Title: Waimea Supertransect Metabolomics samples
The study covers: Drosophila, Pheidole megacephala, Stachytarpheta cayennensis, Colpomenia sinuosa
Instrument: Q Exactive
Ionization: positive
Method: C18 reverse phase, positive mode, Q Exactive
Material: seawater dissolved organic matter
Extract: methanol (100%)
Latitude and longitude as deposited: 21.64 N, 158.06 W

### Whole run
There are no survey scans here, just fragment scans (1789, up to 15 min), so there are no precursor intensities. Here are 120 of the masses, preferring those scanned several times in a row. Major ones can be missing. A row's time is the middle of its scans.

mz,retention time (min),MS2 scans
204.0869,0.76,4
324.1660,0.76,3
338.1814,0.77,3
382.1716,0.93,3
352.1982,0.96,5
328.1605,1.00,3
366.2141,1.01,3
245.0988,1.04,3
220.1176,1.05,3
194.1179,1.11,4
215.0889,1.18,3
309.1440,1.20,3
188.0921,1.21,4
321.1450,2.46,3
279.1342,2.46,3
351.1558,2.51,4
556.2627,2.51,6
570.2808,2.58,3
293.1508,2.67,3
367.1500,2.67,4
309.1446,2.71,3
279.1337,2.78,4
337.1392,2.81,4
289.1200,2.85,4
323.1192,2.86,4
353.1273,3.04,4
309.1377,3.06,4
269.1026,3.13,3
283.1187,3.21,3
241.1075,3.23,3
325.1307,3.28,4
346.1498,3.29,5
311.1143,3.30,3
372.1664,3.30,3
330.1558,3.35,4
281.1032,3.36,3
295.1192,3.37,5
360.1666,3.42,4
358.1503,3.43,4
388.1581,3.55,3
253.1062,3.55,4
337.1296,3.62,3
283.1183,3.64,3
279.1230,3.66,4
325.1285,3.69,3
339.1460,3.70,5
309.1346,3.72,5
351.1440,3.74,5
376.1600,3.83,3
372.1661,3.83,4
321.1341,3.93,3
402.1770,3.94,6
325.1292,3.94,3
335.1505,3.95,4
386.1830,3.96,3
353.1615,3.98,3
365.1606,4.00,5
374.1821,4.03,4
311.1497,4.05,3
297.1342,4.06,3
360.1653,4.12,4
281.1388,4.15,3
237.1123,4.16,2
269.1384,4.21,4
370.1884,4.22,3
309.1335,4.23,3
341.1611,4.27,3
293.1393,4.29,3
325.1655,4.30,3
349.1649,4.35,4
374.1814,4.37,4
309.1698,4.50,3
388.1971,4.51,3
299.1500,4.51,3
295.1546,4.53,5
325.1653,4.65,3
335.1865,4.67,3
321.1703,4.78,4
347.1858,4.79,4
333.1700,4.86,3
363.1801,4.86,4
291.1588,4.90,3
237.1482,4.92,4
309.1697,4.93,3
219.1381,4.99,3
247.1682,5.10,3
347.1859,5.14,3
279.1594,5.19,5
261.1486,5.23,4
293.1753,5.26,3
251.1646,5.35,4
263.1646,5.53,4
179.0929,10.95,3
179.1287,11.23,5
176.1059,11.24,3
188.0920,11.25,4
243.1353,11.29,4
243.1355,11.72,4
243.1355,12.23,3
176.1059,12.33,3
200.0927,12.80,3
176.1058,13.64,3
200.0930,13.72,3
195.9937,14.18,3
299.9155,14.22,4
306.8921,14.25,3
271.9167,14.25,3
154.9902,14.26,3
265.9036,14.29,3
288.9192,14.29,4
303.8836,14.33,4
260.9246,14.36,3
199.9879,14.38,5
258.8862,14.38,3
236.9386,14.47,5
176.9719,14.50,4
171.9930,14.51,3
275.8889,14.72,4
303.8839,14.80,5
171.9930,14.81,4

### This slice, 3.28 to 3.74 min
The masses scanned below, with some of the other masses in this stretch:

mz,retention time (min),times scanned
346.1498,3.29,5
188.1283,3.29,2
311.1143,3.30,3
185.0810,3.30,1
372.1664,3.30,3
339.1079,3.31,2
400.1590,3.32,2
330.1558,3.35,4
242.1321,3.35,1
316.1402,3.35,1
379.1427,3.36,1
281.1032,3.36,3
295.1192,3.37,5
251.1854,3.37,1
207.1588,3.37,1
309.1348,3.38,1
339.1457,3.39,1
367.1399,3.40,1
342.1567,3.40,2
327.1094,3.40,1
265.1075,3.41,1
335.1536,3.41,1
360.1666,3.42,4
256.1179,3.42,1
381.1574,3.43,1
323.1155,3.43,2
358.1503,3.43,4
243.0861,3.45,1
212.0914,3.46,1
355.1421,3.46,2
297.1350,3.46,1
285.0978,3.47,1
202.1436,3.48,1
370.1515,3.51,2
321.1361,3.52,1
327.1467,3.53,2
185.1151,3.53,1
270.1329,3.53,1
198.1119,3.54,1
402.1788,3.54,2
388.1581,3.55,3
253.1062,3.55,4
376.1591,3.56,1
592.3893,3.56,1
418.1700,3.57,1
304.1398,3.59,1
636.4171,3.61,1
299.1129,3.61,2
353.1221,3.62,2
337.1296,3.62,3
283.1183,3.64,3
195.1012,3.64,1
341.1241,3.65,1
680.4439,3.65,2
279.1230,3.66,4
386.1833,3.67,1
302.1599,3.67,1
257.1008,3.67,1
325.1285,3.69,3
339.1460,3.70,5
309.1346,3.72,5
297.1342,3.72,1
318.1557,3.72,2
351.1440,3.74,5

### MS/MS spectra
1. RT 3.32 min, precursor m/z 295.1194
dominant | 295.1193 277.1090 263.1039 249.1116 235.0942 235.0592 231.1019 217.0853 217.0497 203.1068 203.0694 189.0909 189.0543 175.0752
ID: Tentative composition C15H19O6+.
Peaks:
175.0752 C11H11O2+
189.0543 C11H9O3+
189.0909 C12H13O2+
203.1068 C13H15O2+ (loss of C2H4O4)
217.0497 C12H9O4+
231.1019 C14H15O3+ (loss of CH2O2 + H2O)
249.1116 C14H17O4+ (loss of CH2O2)
277.1090 C15H17O5+ (loss of H2O)
295.1193 C15H19O6+ (precursor)

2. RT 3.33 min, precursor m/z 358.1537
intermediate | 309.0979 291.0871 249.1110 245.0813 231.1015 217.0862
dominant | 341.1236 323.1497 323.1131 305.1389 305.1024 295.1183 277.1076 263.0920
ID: No confident match or formula.

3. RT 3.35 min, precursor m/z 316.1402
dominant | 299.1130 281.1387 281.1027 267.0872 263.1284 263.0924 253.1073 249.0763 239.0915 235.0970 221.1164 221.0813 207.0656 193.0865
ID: Likely calcium adduct ion: CaC11H27NO5Na+.

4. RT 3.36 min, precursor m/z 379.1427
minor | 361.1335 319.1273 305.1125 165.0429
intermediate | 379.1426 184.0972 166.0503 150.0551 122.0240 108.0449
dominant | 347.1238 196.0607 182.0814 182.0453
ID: Likely calcium adduct ion: CaC15H30NO5Cl+.

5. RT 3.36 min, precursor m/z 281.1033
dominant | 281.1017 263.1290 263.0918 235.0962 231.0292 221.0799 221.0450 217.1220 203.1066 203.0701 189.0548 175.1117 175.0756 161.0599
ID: The ion is C14H17O6+.
Peaks:
161.0599 C10H9O2+
175.0756 C11H11O2+
175.1117 C12H15O+
189.0548 C11H9O3+ (loss of C3H8O3)
203.0701 C12H11O3+ (loss of C2H6O3)
203.1066 C13H15O2+ (loss of CH2O4)
221.0450 C11H9O5+ (loss of C3H8O)
235.0962 C13H15O4+ (loss of CH2O2)
263.0918 C14H15O5+ (loss of H2O)
281.1017 C14H17O6+ (precursor)

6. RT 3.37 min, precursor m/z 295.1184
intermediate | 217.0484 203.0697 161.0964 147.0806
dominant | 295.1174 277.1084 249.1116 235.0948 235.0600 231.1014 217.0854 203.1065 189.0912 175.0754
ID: The ion is C15H19O6+.
Peaks:
147.0806 C10H11O+
161.0964 C11H13O+
175.0754 C11H11O2+
189.0912 C12H13O2+
203.1065 C13H15O2+ (loss of C2H4O4)
217.0854 C13H13O3+ (loss of C2H6O3)
231.1014 C14H15O3+ (loss of CH2O2 + H2O)
235.0600 C12H11O5+ (loss of C3H8O)
249.1116 C14H17O4+ (loss of CH2O2)
277.1084 C15H17O5+ (loss of H2O)
295.1174 C15H19O6+ (precursor)

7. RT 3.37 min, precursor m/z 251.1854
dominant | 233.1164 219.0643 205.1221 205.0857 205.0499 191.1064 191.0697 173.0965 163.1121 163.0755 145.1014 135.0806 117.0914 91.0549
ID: The ion is C12H27O5+. This scan alone may not settle the call. Some main peaks are unassigned, so the spectrum may be mixed.

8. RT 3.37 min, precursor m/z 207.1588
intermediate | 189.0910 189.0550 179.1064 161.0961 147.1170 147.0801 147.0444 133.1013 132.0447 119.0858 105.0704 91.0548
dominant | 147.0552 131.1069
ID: C10H23O4+; most likely C10H22O4 as [M+H]+. No structure assigned. Some main peaks are unassigned, so the spectrum may be mixed.

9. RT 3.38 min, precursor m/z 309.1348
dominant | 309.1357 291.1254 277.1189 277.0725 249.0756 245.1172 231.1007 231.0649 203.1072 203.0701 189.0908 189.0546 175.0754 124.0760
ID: C16H21O6+; most likely C16H20O6 as [M+H]+. No structure assigned. This scan alone may not settle the call.
Peaks:
175.0754 C11H11O2+
189.0546 C11H9O3+
189.0908 C12H13O2+
203.0701 C12H11O3+
203.1072 C13H15O2+
231.0649 C13H11O4+
245.1172 C15H17O3+ (loss of CH2O2 + H2O)
249.0756 C13H13O5+ (loss of C3H8O)
291.1254 C16H19O5+ (loss of H2O)
309.1357 C16H21O6+ (precursor)
Chance of each structure for C16H20O6 [M+H]+:
Cornexistin, CC=C1CC2=C(C(=O)OC2=O)C(CCC)C(O)C(=O)CC1O 51%
not listed 49%

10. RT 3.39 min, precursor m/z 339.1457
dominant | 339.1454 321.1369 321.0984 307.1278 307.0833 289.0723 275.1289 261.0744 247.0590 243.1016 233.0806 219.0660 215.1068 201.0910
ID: Likely metal adduct ion.

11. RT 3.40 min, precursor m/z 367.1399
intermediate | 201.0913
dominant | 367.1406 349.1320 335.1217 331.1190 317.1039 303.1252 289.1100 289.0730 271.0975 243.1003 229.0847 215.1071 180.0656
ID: Tentative composition C18H23O8+.
Peaks:
201.0913 C13H13O2+
215.1071 C14H15O2+
271.0975 C16H15O4+
289.0730 C15H13O6+
289.1100 C16H17O5+ (loss of C2H6O3)
303.1252 C17H19O5+ (loss of CH2O2 + H2O)
317.1039 C17H17O6+
331.1190 C18H19O6+ (loss of 2 H2O)
349.1320 C18H21O7+ (loss of H2O)
367.1406 C18H23O8+ (precursor)

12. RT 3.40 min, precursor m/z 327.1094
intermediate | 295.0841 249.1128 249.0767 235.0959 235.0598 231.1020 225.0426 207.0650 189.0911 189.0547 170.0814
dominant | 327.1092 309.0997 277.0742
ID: Precursor loses H2O to 309.0997, CH4O to 295.0841.

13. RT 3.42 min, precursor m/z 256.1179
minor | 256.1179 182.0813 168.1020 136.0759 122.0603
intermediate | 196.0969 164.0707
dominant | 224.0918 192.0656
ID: Likely calcium adduct ion: CaC9H23NO3Na+.

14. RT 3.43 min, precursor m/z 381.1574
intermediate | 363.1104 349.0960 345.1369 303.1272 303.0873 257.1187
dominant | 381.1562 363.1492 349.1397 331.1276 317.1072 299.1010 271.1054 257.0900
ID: The ion is C19H25O8+. This scan alone may not settle the call.

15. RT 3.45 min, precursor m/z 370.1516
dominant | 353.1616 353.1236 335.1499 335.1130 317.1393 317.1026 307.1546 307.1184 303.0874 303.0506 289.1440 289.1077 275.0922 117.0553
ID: The ion is C17H24NO8+.
Peaks:
117.0553 C5H9O3+
275.0922 C15H15O5+
289.1077 C16H17O5+
303.0874 C16H15O6+
307.1184 C16H19O6+ (loss of CH5NO2)
317.1026 C17H17O6+ (loss of 2 H2O + NH3)
335.1130 C17H19O7+ (loss of H2O + NH3)
353.1236 C17H21O8+ (loss of NH3)

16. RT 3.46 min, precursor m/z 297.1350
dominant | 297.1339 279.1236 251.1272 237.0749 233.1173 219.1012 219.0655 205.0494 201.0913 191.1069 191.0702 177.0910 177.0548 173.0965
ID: C15H21O6+; most likely C15H20O6 as [M+H]+. No structure assigned.
Peaks:
173.0965 C12H13O+
177.0548 C10H9O3+
177.0910 C11H13O2+
191.0702 C11H11O3+
191.1069 C12H15O2+
201.0913 C13H13O2+
219.0655 C12H11O4+
219.1012 C13H15O3+ (loss of C2H6O3)
233.1173 C14H17O3+ (loss of CH2O2 + H2O)
251.1272 C14H19O4+ (loss of CH2O2)
279.1236 C15H19O5+ (loss of H2O)
297.1339 C15H21O6+ (precursor)

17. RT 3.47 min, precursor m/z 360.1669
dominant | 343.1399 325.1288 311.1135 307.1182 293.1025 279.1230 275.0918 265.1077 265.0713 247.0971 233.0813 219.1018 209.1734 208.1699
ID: The ion is C16H26NO8+.
Peaks:
208.1699 C13H22NO+
219.1018 C13H15O3+
233.0813 C13H13O4+
247.0971 C14H15O4+
265.0713 C13H13O6+
265.1077 C14H17O5+
275.0918 C15H15O5+
279.1230 C15H19O5+
293.1025 C15H17O6+
307.1182 C16H19O6+ (loss of 2 H2O + NH3)
311.1135 C15H19O7+
325.1288 C16H21O7+ (loss of H2O + NH3)
343.1399 C16H23O8+ (loss of NH3)

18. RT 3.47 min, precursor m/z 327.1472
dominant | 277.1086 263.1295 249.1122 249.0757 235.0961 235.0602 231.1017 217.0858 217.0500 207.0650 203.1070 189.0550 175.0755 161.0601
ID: C16H23O7+; most likely C16H22O7 as [M+H]+. No structure assigned.
Peaks:
161.0601 C10H9O2+
175.0755 C11H11O2+
203.1070 C13H15O2+
207.0650 C11H11O4+
217.0858 C13H13O3+
231.1017 C14H15O3+
235.0961 C13H15O4+ (loss of C3H8O3)
249.0757 C13H13O5+
249.1122 C14H17O4+ (loss of C2H6O3)
263.1295 C15H19O4+ (loss of CH2O2 + H2O)
277.1086 C15H17O5+

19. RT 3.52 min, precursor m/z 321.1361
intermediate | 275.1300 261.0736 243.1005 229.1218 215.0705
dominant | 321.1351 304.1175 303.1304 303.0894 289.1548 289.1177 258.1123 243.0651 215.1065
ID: Tentative composition C17H21O6+. This scan alone may not settle the call.

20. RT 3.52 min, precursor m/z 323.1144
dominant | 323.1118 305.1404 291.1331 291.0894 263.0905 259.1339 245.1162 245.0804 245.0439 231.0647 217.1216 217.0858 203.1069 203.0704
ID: Tentative composition C16H19O7+.
Peaks:
203.0704 C12H11O3+
203.1069 C13H15O2+
217.0858 C13H13O3+
231.0647 C13H11O4+ (loss of C3H8O3)
245.0439 C13H9O5+
245.0804 C14H13O4+ (loss of C2H6O3)
291.0894 C15H15O6+ (loss of CH4O)
323.1118 C16H19O7+ (precursor)

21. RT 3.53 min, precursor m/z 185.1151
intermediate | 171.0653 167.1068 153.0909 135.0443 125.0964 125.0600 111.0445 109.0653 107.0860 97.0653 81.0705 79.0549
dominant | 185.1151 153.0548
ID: Unassigned.

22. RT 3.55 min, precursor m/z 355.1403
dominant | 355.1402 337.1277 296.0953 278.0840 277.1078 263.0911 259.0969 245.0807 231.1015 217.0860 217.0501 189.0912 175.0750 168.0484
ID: Tentative composition C17H23O8+.
Peaks:
175.0750 C11H11O2+
189.0912 C12H13O2+
217.0860 C13H13O3+
231.1015 C14H15O3+
245.0807 C14H13O4+
259.0969 C15H15O4+
263.0911 C14H15O5+ (loss of C3H8O3)
277.1078 C15H17O5+ (loss of C2H6O3)
337.1277 C17H21O7+ (loss of H2O)
355.1402 C17H23O8+ (precursor)

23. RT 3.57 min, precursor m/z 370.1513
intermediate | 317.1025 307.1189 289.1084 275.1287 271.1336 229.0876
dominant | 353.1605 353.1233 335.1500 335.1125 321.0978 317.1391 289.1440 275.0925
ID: C17H24NO8+; most likely C17H20O8 as [M+NH4]+. No structure assigned.
Peaks:
229.0876 C14H13O3+
275.0925 C15H15O5+
275.1287 C16H19O4+ (loss of CH5NO4)
289.1084 C16H17O5+
307.1189 C16H19O6+ (loss of CH5NO2)
317.1025 C17H17O6+ (loss of 2 H2O + NH3)
321.0978 C16H17O7+
335.1125 C17H19O7+ (loss of H2O + NH3)
353.1233 C17H21O8+ (loss of NH3)

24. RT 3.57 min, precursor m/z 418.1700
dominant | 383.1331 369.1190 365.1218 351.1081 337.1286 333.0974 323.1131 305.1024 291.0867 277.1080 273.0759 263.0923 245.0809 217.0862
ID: C18H28NO10+; most likely C18H24O10 as [M+NH4]+. No structure assigned.
Peaks:
217.0862 C13H13O3+
273.0759 C15H13O5+
277.1080 C15H17O5+
291.0867 C15H15O6+
305.1024 C16H17O6+
323.1131 C16H19O7+
333.0974 C17H17O7+
337.1286 C17H21O7+
351.1081 C17H19O8+
369.1190 C17H21O9+
383.1331 C18H23O9+ (loss of H2O + NH3)

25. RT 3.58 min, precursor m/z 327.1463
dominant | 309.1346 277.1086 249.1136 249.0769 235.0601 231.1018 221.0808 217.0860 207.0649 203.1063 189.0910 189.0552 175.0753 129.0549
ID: C16H23O7+; most likely C16H22O7 as [M+H]+. No structure assigned.
Peaks:
129.0549 C6H9O3+
175.0753 C11H11O2+
189.0910 C12H13O2+
203.1063 C13H15O2+
207.0649 C11H11O4+
217.0860 C13H13O3+
221.0808 C12H13O4+
231.1018 C14H15O3+
249.0769 C13H13O5+
249.1136 C14H17O4+ (loss of C2H6O3)
277.1086 C15H17O5+
309.1346 C16H21O6+ (loss of H2O)

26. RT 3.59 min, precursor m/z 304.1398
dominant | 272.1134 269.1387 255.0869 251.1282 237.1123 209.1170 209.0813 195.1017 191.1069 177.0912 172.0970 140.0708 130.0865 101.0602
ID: Tentative composition C13H22NO7+.
Peaks:
101.0602 C5H9O2+
172.0970 C8H14NO3+
177.0912 C11H13O2+
191.1069 C12H15O2+
195.1017 C11H15O3+
209.0813 C11H13O4+
209.1170 C12H17O3+ (loss of CH5NO4)
255.0869 C12H15O6+
272.1134 C12H18NO6+ (loss of CH4O)

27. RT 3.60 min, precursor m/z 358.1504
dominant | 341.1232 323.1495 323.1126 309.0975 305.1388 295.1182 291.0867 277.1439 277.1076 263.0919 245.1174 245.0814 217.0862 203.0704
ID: The ion is C16H24NO8+.
Peaks:
217.0862 C13H13O3+
245.0814 C14H13O4+
245.1174 C15H17O3+
263.0919 C14H15O5+
277.1076 C15H17O5+
291.0867 C15H15O6+
295.1182 C15H19O6+ (loss of CH5NO2)
309.0975 C15H17O7+
323.1126 C16H19O7+ (loss of H2O + NH3)
341.1232 C16H21O8+ (loss of NH3)

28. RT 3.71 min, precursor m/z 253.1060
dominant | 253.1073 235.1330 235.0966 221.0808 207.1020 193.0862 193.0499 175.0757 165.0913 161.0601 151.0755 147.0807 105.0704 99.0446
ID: The ion is C13H17O5+.
Peaks:
99.0446 C5H7O2+
105.0704 C8H9+
147.0807 C10H11O+
151.0755 C9H11O2+
161.0601 C10H9O2+ (loss of C3H8O3)
165.0913 C10H13O2+ (loss of C3H4O3)
175.0757 C11H11O2+ (loss of C2H6O3)
193.0499 C10H9O4+ (loss of C3H8O)
193.0862 C11H13O3+ (loss of C2H4O2)
207.1020 C12H15O3+ (loss of CH2O2)
221.0808 C12H13O4+ (loss of CH4O)
235.0966 C13H15O4+ (loss of H2O)
253.1073 C13H17O5+ (precursor)

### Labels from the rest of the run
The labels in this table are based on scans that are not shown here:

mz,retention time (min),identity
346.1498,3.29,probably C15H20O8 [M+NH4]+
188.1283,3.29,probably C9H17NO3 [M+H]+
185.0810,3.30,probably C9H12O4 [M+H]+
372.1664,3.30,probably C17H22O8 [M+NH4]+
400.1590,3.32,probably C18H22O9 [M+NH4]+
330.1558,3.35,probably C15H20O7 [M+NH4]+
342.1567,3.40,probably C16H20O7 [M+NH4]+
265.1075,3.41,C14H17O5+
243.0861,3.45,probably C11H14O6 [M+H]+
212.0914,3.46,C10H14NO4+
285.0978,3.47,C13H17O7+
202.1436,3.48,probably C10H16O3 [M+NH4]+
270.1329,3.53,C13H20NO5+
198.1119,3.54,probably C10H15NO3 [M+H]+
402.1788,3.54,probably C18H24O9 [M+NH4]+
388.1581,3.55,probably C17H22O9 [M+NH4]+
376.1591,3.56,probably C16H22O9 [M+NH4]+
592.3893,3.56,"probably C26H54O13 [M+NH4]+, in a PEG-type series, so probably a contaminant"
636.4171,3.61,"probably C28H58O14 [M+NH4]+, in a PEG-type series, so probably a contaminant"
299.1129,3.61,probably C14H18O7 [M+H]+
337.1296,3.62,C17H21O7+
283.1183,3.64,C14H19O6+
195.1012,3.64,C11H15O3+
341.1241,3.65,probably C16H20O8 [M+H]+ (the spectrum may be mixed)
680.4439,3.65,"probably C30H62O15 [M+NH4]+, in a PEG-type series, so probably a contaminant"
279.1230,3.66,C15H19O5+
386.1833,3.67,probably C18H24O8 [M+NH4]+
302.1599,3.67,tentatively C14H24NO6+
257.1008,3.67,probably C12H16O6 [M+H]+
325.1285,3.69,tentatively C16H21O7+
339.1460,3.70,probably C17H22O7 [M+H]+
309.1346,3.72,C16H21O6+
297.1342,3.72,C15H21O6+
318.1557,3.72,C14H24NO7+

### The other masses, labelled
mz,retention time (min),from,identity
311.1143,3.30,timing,probably [M+H-H2O]+ of the molecule that gives 346.1498 (C15H20O8)
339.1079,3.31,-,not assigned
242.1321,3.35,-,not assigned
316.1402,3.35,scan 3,probably a calcium adduct ion
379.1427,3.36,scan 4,probably a calcium adduct ion
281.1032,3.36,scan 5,C14H17O6+
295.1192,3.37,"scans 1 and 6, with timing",probably [M+H-H2O]+ of the molecule that gives 330.1558 (C15H20O7)
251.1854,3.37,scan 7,probably C12H27O5+ (the spectrum may be mixed)
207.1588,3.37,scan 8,probably C10H22O4 [M+H]+ (the spectrum may be mixed)
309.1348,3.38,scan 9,probably C16H20O6 [M+H]+
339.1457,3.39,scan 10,probably a metal adduct ion
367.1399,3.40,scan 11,tentatively C18H23O8+
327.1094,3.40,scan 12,not assigned
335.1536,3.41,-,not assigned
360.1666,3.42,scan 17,C16H26NO8+
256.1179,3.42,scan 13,probably a calcium adduct ion
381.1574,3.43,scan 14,probably C19H25O8+
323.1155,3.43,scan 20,tentatively C16H19O7+
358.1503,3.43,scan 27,C16H24NO8+
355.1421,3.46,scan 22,tentatively C17H23O8+
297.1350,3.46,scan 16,probably C15H20O6 [M+H]+
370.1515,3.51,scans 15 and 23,probably C17H20O8 [M+NH4]+
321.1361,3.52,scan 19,tentatively C17H21O6+
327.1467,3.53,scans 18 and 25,probably C16H22O7 [M+H]+
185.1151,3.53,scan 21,not assigned
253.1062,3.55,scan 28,C13H17O5+
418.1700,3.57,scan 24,probably C18H24O10 [M+NH4]+
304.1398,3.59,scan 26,tentatively C13H22NO7+
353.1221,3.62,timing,probably [M+H-H2O]+ of the molecule that gives 388.1581 (C17H22O9)
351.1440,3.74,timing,probably [M+H-H2O]+ of the molecule that gives 386.1833 (C18H24O8)

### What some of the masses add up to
- At 3.29 min, 2 masses probably come from one molecule, C15H20O8: 346.1498 [M+NH4]+ and 311.1143 [M+H-H2O]+.
- At 3.35 min, 2 masses probably come from one molecule, C15H20O7: 330.1558 [M+NH4]+ and 295.1192 [M+H-H2O]+.
- At 3.55 min, 2 masses probably come from one molecule, C17H22O9: 388.1581 [M+NH4]+ and 353.1221 [M+H-H2O]+.
- At 3.67 min, 2 masses probably come from one molecule, C18H24O8: 386.1833 [M+NH4]+ and 351.1440 [M+H-H2O]+.